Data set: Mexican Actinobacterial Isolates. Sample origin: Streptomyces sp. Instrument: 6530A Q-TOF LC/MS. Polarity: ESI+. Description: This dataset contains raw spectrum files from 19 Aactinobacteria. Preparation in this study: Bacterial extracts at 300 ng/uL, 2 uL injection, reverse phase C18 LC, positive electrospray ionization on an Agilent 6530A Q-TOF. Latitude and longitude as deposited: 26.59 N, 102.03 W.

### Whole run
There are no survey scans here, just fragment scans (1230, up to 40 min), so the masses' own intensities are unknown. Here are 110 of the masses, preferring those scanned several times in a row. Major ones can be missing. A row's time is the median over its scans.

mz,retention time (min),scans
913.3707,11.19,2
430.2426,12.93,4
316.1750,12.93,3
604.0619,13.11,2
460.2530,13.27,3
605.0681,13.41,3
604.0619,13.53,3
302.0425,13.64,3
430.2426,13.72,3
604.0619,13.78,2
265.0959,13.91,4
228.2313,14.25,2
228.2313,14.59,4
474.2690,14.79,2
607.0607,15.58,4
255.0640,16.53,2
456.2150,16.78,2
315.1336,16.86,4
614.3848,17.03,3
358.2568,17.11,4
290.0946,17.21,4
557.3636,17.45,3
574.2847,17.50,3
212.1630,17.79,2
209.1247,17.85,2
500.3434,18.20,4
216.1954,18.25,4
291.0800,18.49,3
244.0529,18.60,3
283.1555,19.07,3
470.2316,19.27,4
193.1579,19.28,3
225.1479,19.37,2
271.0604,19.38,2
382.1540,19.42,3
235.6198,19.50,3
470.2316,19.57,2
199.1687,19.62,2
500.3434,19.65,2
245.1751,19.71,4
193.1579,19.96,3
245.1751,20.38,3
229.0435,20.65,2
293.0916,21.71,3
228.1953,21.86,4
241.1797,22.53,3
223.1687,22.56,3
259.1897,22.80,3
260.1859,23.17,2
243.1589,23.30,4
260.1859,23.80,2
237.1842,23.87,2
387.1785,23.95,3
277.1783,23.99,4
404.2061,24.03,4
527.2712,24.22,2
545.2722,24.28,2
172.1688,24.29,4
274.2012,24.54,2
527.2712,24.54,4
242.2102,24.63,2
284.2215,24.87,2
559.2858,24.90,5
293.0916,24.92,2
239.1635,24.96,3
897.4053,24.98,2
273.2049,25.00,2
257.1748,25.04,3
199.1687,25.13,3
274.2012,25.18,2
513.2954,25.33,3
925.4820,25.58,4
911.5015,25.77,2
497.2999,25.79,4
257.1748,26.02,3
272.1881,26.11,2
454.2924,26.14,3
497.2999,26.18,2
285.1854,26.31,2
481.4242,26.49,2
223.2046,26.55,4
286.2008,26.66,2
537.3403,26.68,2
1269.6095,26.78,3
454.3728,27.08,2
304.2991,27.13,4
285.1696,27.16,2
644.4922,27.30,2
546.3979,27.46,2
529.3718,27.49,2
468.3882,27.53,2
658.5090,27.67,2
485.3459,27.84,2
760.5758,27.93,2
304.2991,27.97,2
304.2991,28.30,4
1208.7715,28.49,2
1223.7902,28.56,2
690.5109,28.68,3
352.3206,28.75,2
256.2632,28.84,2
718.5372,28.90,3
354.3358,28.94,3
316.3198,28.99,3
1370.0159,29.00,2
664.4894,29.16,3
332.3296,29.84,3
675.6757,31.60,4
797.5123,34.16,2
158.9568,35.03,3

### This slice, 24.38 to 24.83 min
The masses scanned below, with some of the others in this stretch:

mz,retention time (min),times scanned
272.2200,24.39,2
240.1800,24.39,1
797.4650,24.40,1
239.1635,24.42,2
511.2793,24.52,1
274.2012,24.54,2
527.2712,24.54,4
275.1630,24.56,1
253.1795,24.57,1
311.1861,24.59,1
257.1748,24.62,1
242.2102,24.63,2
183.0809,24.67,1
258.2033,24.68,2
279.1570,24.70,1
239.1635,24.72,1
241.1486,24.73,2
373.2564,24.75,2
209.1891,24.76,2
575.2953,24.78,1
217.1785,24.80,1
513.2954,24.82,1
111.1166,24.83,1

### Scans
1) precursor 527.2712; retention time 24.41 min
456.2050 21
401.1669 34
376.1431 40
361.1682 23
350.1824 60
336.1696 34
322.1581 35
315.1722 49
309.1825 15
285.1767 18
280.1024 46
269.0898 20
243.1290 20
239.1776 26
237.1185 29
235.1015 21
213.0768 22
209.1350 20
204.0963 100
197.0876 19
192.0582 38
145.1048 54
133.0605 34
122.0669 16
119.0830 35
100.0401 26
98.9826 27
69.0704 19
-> Fragments with one fitting formula: 100.0401 C4H6NO2+, 69.0704 C5H9+.

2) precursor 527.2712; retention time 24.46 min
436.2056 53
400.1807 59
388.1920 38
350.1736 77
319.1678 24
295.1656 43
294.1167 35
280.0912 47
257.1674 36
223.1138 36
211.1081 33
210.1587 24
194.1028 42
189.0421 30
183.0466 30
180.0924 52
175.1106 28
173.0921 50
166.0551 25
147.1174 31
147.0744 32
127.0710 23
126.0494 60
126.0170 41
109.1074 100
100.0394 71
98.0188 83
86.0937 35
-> Neutral losses: C3H9NO2 to 436.2056. Fragments with one fitting formula: 147.0744 C5H11N2O3+.

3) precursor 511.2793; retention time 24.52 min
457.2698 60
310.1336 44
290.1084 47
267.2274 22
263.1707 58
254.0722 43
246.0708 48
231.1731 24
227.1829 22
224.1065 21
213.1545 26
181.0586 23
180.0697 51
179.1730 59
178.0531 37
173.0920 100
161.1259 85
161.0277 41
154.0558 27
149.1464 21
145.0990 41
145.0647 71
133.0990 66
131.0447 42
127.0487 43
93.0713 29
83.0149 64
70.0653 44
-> Fragments with one fitting formula: 93.0713 C7H9+, 70.0653 C4H8N+. Possible markers: 70.0653 (proline immonium).

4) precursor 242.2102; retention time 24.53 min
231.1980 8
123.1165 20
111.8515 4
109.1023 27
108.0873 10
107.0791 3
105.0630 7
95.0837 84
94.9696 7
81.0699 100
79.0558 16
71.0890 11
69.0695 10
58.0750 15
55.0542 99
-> Assigned ions: 95.0837 C7H11+, 81.0699 C6H9+, 55.0542 C4H7+. Composition C14H28NO2+; not identified further. (p = 1.00)

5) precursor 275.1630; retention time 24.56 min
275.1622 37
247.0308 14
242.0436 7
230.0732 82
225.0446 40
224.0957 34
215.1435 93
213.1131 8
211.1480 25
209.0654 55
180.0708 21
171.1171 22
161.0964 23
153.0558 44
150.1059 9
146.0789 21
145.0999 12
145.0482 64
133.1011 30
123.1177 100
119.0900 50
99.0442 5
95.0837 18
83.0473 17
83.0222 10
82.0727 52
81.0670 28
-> Neutral losses: C2H4O2 to 215.1435, CH2O2 + H2O to 211.1480. Best ion formula, uncertain: C15H24NaO3+. Another ion of the same compound would help confirm this.

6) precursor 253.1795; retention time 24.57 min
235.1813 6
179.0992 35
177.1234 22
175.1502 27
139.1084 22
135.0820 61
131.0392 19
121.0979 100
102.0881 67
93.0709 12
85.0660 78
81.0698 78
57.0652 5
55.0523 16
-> Composition C15H25O3+; not identified further. A better scan would help confirm this. Much of the strong signal is not assigned to this ion.

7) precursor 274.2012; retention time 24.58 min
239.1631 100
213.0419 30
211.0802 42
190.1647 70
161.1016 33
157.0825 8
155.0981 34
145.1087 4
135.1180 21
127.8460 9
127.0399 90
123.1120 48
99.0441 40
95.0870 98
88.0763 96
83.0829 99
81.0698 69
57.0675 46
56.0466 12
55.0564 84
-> Neutral losses: H2O + NH3 to 239.1631. Fragments with one fitting formula: 95.0870 C7H11+, 88.0763 C4H10NO+.

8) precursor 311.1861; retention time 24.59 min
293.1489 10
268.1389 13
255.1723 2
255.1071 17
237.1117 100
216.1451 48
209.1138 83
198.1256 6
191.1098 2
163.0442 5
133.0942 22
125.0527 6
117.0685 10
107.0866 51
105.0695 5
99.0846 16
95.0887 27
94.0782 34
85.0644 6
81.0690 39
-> Fragments with one fitting formula: 107.0866 C8H11+.

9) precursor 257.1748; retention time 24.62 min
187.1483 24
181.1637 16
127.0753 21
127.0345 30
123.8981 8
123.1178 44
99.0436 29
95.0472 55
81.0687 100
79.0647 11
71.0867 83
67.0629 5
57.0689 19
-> Fragments with one fitting formula: 123.1178 C9H15+, 71.0867 C5H11+, 57.0689 C4H9+. Formula candidates: C14H25O4+ 0.74; C15H21N4+ 0.09. Top candidate: [M+H]+ of C14H24O4.

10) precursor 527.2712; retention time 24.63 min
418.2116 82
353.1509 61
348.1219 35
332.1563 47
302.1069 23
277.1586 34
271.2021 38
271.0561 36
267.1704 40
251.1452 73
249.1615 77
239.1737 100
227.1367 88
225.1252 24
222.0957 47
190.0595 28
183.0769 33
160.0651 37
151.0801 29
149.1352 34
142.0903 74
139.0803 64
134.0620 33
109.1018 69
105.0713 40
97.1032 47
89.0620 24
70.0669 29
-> Fragments with one fitting formula: 109.1018 C8H13+, 70.0669 C4H8N+. Possible markers: 70.0669 (proline immonium).

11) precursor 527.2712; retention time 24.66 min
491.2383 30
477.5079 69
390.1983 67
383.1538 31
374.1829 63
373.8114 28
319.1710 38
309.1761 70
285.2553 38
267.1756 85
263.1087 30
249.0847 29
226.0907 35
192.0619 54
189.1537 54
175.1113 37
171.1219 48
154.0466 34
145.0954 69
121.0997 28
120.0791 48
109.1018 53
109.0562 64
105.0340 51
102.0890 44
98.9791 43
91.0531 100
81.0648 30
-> Fragments with one fitting formula: 145.0954 C6H13N2O2+, 109.1018 C8H13+.

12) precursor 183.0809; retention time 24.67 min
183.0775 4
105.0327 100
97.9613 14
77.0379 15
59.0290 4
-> Neutral losses: C6H6 to 105.0327. C13H11O+; most likely C13H10O as [M+H]+. No structure assigned. (p = 0.89).
Structure candidates for C13H10O [M+H]+, most likely first:
Benzophenone, O=C(c1ccccc1)c1ccccc1 (32%)
not listed (68%)

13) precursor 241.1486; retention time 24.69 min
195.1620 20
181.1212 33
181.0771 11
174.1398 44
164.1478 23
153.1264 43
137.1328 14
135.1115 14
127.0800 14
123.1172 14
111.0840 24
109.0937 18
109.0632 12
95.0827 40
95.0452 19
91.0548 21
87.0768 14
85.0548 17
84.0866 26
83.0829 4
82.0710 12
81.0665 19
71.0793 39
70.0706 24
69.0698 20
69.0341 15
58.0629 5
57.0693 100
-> Fragments with one fitting formula: 137.1328 C10H17+, 123.1172 C9H15+, 69.0698 C5H9+, 57.0693 C4H9+.

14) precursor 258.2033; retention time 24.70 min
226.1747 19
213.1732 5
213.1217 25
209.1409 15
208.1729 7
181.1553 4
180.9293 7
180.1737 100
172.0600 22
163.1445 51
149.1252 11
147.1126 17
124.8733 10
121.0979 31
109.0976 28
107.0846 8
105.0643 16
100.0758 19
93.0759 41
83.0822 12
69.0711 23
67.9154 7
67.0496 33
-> Neutral losses: CH4O to 226.1747. Fragments with one fitting formula: 69.0711 C5H9+.

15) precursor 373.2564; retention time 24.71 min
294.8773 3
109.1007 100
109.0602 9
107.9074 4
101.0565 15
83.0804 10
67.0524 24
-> Composition C20H37O6+; not identified further. A better scan would help confirm this. (p = 0.95).
Structure candidates, most likely first:
verbalactone, CCCCCC1CC(O)CC(=O)OC(CCCCC)CC(O)CC(=O)O1 as [M+H]+ (8%)
4-Hydroxy-10-methyl-2-oxecanone, CC1CCCCCC(O)CC(=O)O1 as [2M+H]+ (4%)
4-hydroxy-6-(3-methylbutyl)oxan-2-one, CC(C)CCC1CC(O)CC(=O)O1 as [2M+H]+ (3%)
4-hydroxy-6-pentyloxan-2-one, CCCCCC1CC(O)CC(=O)O1 as [2M+H]+ (3%)
not listed (82%)

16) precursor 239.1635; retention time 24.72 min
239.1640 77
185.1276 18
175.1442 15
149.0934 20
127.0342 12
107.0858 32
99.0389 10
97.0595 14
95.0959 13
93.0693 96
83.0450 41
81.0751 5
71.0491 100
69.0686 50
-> C14H23O3+; most likely C14H22O3 as [M+H]+. No structure assigned. A better scan would help confirm this. (p = 0.77).
Structure candidates for C14H22O3 [M+H]+, most likely first:
geranyl acetoacetate, CC(=O)CC(=O)OCC=C(C)CCC=C(C)C (35%)
CC1CCC2OC2C1OC1C(C)CCC2OC21 (3%)
not listed (62%)

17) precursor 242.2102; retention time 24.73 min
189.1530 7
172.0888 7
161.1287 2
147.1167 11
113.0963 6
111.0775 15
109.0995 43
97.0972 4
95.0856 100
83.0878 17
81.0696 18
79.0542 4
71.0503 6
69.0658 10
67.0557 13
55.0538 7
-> Composition C14H28NO2+; not identified further. (p = 1.00)

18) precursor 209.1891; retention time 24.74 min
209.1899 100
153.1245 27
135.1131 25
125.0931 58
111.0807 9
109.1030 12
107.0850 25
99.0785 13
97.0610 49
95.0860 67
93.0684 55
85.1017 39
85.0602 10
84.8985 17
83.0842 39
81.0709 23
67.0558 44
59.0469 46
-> Composition C14H25O+; not identified further. (p = 1.00)

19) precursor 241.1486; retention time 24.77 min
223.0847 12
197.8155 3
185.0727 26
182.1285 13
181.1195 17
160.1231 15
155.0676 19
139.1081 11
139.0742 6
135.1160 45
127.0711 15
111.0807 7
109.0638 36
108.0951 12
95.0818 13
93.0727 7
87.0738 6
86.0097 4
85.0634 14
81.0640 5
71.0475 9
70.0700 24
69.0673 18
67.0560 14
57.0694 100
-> Fragments with one fitting formula: 67.0560 C5H7+, 57.0694 C4H9+.

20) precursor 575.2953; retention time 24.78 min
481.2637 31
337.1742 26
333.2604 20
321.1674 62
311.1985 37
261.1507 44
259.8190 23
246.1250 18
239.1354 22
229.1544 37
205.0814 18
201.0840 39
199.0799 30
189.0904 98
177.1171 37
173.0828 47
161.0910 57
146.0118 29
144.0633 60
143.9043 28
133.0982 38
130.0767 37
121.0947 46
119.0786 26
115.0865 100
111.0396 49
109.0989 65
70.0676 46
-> Fragments with one fitting formula: 115.0865 C5H11N2O+.

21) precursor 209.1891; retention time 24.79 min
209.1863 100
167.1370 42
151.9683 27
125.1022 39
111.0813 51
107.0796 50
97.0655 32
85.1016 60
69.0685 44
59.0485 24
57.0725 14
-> Fragments with one fitting formula: 85.1016 C6H13+, 69.0685 C5H9+, 59.0485 C3H7O+.

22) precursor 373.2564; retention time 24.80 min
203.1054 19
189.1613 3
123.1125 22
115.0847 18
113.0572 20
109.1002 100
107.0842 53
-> Best ion formula, uncertain: C20H37O6+. A better scan would help confirm this. (p = 0.81).
Structure candidates, most likely first:
verbalactone, CCCCCC1CC(O)CC(=O)OC(CCCCC)CC(O)CC(=O)O1 as [M+H]+ (7%)
4-Hydroxy-10-methyl-2-oxecanone, CC1CCCCCC(O)CC(=O)O1 as [2M+H]+ (3%)
4-hydroxy-6-(3-methylbutyl)oxan-2-one, CC(C)CCC1CC(O)CC(=O)O1 as [2M+H]+ (3%)
not listed (87%)

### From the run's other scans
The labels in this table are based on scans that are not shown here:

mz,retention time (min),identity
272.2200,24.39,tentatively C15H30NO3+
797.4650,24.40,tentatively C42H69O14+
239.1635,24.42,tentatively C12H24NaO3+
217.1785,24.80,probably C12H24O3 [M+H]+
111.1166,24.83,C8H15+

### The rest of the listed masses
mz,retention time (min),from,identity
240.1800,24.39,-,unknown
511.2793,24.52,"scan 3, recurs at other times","unknown (perhaps background, or a peak's tail)"
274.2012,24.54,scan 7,unknown
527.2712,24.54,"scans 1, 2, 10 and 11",unknown
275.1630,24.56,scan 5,tentatively C15H24NaO3+
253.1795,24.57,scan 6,probably C15H25O3+ (the spectrum may be mixed)
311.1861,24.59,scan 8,unknown
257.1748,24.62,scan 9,unknown
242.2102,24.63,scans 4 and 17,C14H28NO2+
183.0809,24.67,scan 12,probably C13H10O [M+H]+
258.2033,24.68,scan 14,unknown
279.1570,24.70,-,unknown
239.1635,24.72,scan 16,probably C14H22O3 [M+H]+
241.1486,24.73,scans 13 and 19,unknown
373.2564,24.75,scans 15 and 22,probably C20H37O6+
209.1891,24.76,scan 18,C14H25O+
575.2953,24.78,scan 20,unknown
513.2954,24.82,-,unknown